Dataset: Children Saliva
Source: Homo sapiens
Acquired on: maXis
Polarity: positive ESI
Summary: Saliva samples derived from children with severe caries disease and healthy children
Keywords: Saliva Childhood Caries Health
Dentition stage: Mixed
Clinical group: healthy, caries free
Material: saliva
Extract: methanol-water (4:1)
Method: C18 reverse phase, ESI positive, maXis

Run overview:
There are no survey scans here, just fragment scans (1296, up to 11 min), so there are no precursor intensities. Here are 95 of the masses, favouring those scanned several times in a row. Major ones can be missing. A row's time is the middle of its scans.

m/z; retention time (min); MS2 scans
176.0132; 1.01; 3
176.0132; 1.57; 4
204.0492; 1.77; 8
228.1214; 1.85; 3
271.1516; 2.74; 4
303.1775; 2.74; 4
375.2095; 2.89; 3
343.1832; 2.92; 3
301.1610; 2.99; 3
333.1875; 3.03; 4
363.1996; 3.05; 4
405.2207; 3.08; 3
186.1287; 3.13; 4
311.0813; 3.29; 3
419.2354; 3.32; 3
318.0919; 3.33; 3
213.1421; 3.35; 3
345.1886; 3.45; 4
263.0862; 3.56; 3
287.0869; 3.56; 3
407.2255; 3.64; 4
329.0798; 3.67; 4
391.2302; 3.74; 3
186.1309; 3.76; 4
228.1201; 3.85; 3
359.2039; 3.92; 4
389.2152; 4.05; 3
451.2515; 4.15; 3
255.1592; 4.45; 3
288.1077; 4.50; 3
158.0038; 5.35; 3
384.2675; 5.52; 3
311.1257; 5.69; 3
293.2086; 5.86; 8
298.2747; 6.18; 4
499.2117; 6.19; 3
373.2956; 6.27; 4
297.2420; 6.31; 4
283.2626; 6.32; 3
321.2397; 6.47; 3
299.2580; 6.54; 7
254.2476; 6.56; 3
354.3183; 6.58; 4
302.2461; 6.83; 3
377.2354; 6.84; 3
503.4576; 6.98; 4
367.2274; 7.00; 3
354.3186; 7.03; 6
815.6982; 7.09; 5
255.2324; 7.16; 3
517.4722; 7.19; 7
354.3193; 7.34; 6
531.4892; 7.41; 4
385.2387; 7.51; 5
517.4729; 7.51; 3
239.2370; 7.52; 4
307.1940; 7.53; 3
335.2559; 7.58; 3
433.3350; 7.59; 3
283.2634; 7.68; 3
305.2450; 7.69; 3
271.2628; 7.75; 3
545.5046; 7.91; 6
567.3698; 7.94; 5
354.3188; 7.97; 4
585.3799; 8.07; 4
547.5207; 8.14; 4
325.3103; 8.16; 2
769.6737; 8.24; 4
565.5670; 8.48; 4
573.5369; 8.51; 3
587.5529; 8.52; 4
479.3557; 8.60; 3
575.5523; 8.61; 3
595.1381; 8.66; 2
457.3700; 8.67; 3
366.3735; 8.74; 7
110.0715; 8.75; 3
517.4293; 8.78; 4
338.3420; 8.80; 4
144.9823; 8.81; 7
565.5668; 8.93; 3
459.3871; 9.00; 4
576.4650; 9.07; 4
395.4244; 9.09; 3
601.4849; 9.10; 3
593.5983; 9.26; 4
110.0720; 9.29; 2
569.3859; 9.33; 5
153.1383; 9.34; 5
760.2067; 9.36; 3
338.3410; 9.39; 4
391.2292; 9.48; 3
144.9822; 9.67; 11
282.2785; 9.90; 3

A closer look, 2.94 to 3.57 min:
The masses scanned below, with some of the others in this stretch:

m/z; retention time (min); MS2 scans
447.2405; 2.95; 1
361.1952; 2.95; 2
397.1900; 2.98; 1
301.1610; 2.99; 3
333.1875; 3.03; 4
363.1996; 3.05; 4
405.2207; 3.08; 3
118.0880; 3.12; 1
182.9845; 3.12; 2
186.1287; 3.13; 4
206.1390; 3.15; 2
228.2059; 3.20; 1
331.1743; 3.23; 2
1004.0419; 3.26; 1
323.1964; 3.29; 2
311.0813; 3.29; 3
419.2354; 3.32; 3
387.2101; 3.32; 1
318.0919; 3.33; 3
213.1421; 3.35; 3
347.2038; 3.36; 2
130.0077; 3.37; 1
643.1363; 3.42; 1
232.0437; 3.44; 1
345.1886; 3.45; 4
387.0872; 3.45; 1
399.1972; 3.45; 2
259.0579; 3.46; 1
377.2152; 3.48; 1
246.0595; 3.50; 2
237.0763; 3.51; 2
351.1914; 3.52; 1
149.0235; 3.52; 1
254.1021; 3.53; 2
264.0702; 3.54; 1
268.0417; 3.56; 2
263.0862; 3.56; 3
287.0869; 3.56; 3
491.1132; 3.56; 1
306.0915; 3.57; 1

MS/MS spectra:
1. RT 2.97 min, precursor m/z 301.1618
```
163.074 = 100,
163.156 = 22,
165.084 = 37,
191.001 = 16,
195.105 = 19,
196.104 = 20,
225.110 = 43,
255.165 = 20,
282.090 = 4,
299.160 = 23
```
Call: Likely formula C11H20N6O4 ([M+H]+, ion C11H21N6O4+). A better scan would help confirm this.
Fragment ions:
- 225.110 C8H13N6O2+ (loss of C3H8O2)
Ranked candidates for C11H20N6O4 [M+H]+:
- COCNc1nc(NC(C)=O)nc(N(COC)COC)n1, p=0.07
- COCNc1nc(N(C)COC)nc(N(C=O)COC)n1, p=0.05
- something else, p=0.88

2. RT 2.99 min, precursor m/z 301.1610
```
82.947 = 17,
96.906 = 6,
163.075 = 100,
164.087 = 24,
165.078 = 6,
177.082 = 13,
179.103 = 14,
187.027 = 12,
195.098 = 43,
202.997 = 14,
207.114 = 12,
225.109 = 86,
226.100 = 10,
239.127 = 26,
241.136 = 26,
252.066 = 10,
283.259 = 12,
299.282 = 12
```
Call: Likely formula C11H20N6O4 ([M+H]+, ion C11H21N6O4+). A better scan would help confirm this.
Fragment ions:
- 195.098 C7H11N6O+ (loss of C4H10O3)
- 225.109 C8H13N6O2+ (loss of C3H8O2)
Ranked candidates for C11H20N6O4 [M+H]+:
- COCNc1nc(NC(C)=O)nc(N(COC)COC)n1, p=0.07
- COCNc1nc(N(C)COC)nc(N(C=O)COC)n1, p=0.05
- something else, p=0.88

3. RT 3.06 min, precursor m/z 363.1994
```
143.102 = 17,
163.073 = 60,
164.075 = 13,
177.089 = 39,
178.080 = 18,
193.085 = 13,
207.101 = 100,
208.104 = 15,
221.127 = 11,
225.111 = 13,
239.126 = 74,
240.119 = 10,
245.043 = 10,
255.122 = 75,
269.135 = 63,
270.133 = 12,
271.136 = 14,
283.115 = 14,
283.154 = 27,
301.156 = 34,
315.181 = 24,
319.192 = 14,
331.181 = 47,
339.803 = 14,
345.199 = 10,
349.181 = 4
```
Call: Likely formula C13H26N6O6 ([M+H]+, ion C13H27N6O6+). Class: Organonitrogen compounds.
Fragment ions:
- 163.073 C6H7N6+
- 177.089 C7H9N6+
- 239.126 C11H17N3O3+•
- 240.119 C7H18N3O6+ (loss of C6H9N3)
- 255.122 C11H17N3O4+•
- 269.135 C10H17N6O3+
- 270.133 C11H18N4O4+•
- 271.136 C6H19N6O6+ (loss of C7H8)
- 283.115 C10H15N6O4+
Ranked candidates for C13H26N6O6 [M+H]+:
- COCN(CO)c1nc(N(CO)COC)nc(N(COC)COC)n1, p=0.46
- COCN(COC)c1nc(N(CO)CO)nc(N(COC)COC)n1, p=0.23
- something else, p=0.31

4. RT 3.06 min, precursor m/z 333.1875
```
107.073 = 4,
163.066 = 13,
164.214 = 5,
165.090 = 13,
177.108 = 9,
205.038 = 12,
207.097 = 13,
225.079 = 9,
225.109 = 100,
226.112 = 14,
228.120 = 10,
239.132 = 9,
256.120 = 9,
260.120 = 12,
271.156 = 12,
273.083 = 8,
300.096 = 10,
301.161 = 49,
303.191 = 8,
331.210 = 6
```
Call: Likely formula C12H24N6O5 ([M+H]+, ion C12H25N6O5+). A better scan would help confirm this.
Fragment ions:
- 207.097 C7H15N2O5+ (loss of C5H10N4)
- 225.109 C10H15N3O3+•
- 301.161 C11H21N6O4+ (loss of CH4O)
Ranked candidates for C12H24N6O5 [M+H]+:
- COCN(COC)c1nc(NCO)nc(N(COC)COC)n1, p=0.23
- COCNc1nc(N(CO)COC)nc(N(COC)COC)n1, p=0.20
- COCN(C)c1nc(N(CO)COC)nc(N(CO)COC)n1, p=0.08
- something else, p=0.49

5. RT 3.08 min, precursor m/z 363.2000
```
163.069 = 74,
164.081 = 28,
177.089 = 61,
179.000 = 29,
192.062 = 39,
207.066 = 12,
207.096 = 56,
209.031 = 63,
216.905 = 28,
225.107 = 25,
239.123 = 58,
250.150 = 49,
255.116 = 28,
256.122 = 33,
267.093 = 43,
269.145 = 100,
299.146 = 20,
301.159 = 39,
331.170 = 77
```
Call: Likely formula C13H26N6O6 ([M+H]+, ion C13H27N6O6+). Class: Organonitrogen compounds. A better scan would help confirm this.
Fragment ions:
- 164.081 C8H10N3O+
- 177.089 C7H9N6+
- 192.062 C5H10N3O5+ (loss of C8H17N3O)
- 225.107 C7H17N2O6+ (loss of C6H10N4)
- 239.123 C8H19N2O6+ (loss of C5H8N4)
- 250.150 C8H20N5O4+ (loss of C5H7NO2)
- 269.145 C8H21N4O6+ (loss of C5H6N2)
- 299.146 C11H19N6O4+
Ranked candidates for C13H26N6O6 [M+H]+:
- COCN(CO)c1nc(N(CO)COC)nc(N(COC)COC)n1, p=0.42
- COCN(COC)c1nc(N(CO)CO)nc(N(COC)COC)n1, p=0.08
- COCN(CO)c1nc(N(COC)COC)nc(N(CO)C(C)O)n1, p=0.03
- something else, p=0.47

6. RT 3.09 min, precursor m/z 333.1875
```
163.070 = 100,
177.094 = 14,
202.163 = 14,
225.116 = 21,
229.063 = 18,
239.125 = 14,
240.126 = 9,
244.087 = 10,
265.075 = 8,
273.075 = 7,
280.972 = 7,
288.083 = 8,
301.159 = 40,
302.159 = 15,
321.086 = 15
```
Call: Tentative composition C12H25N6O5+. A better scan would help confirm this.

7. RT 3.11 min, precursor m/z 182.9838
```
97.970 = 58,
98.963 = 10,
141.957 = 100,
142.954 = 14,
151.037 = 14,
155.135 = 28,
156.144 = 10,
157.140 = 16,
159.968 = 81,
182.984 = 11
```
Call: Reads as inorganic or metal-containing ion. A better scan would help confirm this.

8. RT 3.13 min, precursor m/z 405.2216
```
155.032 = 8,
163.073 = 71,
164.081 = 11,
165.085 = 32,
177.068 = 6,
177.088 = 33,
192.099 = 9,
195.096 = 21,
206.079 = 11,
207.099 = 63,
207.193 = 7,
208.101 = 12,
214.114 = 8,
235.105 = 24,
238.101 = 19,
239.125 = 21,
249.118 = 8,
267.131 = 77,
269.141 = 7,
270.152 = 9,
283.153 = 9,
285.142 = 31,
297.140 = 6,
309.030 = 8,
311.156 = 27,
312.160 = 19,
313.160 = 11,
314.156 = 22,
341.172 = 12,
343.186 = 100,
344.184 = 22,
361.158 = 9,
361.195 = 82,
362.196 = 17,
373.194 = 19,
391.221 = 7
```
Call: Mass differences fit CH4O to 373.194, C3H9NO2 to 314.156.

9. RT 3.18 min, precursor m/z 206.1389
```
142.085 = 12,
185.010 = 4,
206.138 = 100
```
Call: Ion formula C9H20NO4+; adduct and structure open. A better scan would help confirm this.

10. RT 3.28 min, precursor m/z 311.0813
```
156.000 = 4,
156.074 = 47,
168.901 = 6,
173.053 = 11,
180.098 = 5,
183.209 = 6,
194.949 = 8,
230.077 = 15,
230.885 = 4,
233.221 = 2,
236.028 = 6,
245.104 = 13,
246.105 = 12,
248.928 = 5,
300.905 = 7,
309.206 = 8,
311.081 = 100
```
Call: Tentative composition C12H15N4O4S+.

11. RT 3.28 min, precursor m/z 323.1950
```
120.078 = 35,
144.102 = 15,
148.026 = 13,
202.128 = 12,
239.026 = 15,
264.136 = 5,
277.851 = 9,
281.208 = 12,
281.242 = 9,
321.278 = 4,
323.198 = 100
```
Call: Likely formula C17H26N2O4 ([M+H]+, ion C17H27N2O4+). A better scan would help confirm this.
Fragment ions:
- 144.102 C7H14NO2+ (loss of C10H13NO2)
- 148.026 C7H4N2O2+•
- 264.136 C15H20O4+•
- 323.198 precursor
Ranked candidates for C17H26N2O4 [M+H]+:
- COC(=O)C(CC(C)C)NC(=O)C(O)C(N)Cc1ccccc1, p=0.28
- CC(C)CC(NC(=O)C(O)C(N)Cc1ccccc1)C(=O)CO, p=0.07
- something else, p=0.65

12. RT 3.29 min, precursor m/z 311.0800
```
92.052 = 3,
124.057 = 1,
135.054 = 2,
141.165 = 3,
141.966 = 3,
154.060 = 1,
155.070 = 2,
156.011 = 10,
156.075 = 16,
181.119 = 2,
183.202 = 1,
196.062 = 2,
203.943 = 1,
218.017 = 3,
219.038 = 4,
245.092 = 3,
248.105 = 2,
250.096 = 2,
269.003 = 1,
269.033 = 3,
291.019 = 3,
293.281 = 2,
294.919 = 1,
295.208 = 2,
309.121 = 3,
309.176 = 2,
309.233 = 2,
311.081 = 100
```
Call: Ion formula C12H15N4O4S+; adduct and structure open.

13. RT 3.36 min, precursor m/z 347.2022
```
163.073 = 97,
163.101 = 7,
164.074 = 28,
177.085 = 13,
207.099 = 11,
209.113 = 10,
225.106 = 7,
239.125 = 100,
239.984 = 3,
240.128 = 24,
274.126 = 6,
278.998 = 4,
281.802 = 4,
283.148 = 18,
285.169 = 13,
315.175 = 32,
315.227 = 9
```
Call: [M+H]+ of C13H26N6O5; best candidate, uncertain: COCNc1nc(N(COC)COC)nc(N(COC)COC)n1. Class: Triazines.
Fragment ions:
- 163.073 C6H7N6+
- 207.099 C10H13N3O2+•
- 209.113 C7H17N2O5+ (loss of C6H10N4)
- 239.125 C11H17N3O3+•
Ranked candidates for C13H26N6O5 [M+H]+:
- COCNc1nc(N(COC)COC)nc(N(COC)COC)n1, p=0.67
- something else, p=0.33

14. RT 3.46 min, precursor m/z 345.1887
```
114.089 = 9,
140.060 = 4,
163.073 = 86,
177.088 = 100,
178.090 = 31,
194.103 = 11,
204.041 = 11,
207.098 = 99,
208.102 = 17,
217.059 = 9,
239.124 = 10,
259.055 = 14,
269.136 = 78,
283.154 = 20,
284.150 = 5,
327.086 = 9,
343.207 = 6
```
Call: Unknown.

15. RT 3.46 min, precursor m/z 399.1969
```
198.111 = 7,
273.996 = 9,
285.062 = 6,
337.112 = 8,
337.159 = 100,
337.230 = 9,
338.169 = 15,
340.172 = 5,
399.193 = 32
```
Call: Likely COCN(CO)c1nc(N(COC)COC)nc(N(COC)COC)n1 (C14H28N6O6, [M+Na]+). Class: Organonitrogen compounds. Another ion of the same compound would help confirm this.

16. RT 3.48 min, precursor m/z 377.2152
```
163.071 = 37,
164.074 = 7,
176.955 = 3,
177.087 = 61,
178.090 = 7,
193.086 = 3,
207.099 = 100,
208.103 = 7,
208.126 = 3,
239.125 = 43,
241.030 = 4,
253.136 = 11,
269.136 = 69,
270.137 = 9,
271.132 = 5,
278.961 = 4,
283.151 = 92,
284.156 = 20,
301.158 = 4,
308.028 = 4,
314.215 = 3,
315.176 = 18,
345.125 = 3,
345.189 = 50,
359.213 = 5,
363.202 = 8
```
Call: Elutes with scan 15, and together they fit one molecule, C14H28N6O6, as [M+Na]+ there and [M+H]+ here. Likely COCN(CO)c1nc(N(COC)COC)nc(N(COC)COC)n1 (C14H28N6O6, [M+H]+). Class: Organonitrogen compounds.
Fragment ions:
- 163.071 C5H11N2O4+
- 207.099 C8H11N6O+
- 239.125 C8H19N2O6+ (loss of C6H10N4)
- 269.136 C12H19N3O4+•
- 283.151 C11H19N6O3+
- 315.176 C12H23N6O4+ (loss of C2H6O2)
- 345.189 C13H25N6O5+ (loss of CH4O)
Ranked candidates for C14H28N6O6 [M+H]+:
- COCN(CO)c1nc(N(COC)COC)nc(N(COC)COC)n1, p=0.78
- COCN(COC)c1nc(N(COC)COC)nc(N(COC)OC)n1, p=0.05
- something else, p=0.17

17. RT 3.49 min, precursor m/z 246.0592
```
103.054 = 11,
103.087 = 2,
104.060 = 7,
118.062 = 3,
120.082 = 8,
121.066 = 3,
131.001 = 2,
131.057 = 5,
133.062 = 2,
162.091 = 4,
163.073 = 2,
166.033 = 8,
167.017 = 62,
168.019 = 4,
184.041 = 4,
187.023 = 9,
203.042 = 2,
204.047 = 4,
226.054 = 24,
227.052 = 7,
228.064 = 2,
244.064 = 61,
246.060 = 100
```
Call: Likely 4-(2-acetamidoethyl)benzenesulfonyl fluoride, CC(=O)NCCc1ccc(S(=O)(=O)F)cc1 (C10H12FNO3S, [M+H]+). Class: Benzene and substituted derivatives.
Fragment ions:
- 103.054 C8H7+ (loss of C2H6FNO3S)
- 121.066 C5H10FO2+ (loss of C5H3NOS)
- 162.091 C10H12NO+ (*c1ccc(CCNC(C)=O)cc1)
- 184.041 C8H7FNO3+ (loss of C2H6S)
- 187.023 C8H8FO2S+ (*CCc1ccc(S(=O)(=O)F)cc1)
- 226.054 C10H12NO3S+ (loss of HF)
- 246.060 precursor
Ranked candidates for C10H12FNO3S [M+H]+:
- 4-(2-acetamidoethyl)benzenesulfonyl fluoride, CC(=O)NCCc1ccc(S(=O)(=O)F)cc1, p=0.71
- something else, p=0.29

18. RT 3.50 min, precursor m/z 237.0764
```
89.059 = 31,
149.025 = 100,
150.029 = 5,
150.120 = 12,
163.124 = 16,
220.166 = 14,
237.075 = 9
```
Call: Ion formula C12H13O5+; adduct and structure open. A better scan would help confirm this. Some main peaks are unassigned, so the spectrum may be mixed.

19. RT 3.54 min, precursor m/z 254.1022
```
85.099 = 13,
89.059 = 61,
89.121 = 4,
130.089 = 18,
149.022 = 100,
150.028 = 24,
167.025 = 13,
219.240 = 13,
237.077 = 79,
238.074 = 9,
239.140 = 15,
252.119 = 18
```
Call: Tentative composition C12H16NO5+. A better scan would help confirm this.
Fragment ions:
- 89.059 C4H9O2+ (loss of C8H7NO3)
- 149.022 C8H5O3+ (loss of C4H11NO2)
- 237.077 C12H13O5+ (loss of NH3)

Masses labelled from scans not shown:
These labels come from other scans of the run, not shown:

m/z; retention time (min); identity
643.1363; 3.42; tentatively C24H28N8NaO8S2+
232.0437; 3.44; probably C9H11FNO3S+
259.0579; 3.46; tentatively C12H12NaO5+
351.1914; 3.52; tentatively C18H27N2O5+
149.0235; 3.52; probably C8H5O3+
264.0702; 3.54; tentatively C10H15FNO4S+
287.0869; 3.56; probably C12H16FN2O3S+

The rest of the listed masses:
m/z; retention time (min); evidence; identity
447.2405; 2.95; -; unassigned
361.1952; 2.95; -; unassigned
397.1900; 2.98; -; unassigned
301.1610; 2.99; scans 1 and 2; probably C11H20N6O4 [M+H]+
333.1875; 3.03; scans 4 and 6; probably C12H24N6O5 [M+H]+
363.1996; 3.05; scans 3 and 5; probably C13H26N6O6 [M+H]+
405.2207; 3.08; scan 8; unassigned
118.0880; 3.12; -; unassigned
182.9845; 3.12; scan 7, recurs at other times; probably an inorganic or metal-containing ion (perhaps background, or a peak's tail)
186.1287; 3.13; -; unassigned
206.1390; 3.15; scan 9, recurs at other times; probably C9H20NO4+ (perhaps background, or a peak's tail)
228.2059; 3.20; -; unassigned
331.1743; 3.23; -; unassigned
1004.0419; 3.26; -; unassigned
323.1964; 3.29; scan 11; probably C17H26N2O4 [M+H]+
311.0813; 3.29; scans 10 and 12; tentatively C12H15N4O4S+
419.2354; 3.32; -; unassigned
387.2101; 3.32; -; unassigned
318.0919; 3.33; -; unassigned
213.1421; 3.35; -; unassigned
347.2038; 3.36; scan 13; tentatively COCNc1nc(N(COC)COC)nc(N(COC)COC)n1, C13H26N6O5 [M+H]+, usually a lab contaminant
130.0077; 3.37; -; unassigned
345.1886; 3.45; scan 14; unassigned
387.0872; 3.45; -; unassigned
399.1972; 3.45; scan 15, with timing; probably [M+Na]+ of the molecule that gives 377.2152 (likely COCN(CO)c1nc(N(COC)COC)nc(N(COC)COC)n1), usually a lab contaminant
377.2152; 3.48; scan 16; likely COCN(CO)c1nc(N(COC)COC)nc(N(COC)COC)n1, C14H28N6O6 [M+H]+, usually a lab contaminant
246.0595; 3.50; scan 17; likely 4-(2-acetamidoethyl)benzenesulfonyl fluoride, C10H12FNO3S [M+H]+
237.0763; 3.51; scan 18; probably C12H13O5+ (the spectrum may be mixed)
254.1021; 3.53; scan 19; tentatively C12H16NO5+
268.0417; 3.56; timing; probably [M+Na]+ of the molecule that gives 246.0595 (likely 4-(2-acetamidoethyl)benzenesulfonyl fluoride)
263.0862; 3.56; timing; probably [M+NH4]+ of the molecule that gives 246.0595 (likely 4-(2-acetamidoethyl)benzenesulfonyl fluoride)
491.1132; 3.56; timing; probably [2M+H]+ of the molecule that gives 246.0595 (likely 4-(2-acetamidoethyl)benzenesulfonyl fluoride)
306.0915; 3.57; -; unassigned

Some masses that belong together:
- At 3.48 min, 2 masses probably come from one molecule, likely COCN(CO)c1nc(N(COC)COC)nc(N(COC)COC)n1 (C14H28N6O6), usually a lab contaminant: 377.2152 [M+H]+ and 399.1972 [M+Na]+.
- At 3.50 min, 4 masses probably come from one molecule, likely 4-(2-acetamidoethyl)benzenesulfonyl fluoride (C10H12FNO3S): 246.0595 [M+H]+, 268.0417 [M+Na]+, 263.0862 [M+NH4]+ and 491.1132 [2M+H]+.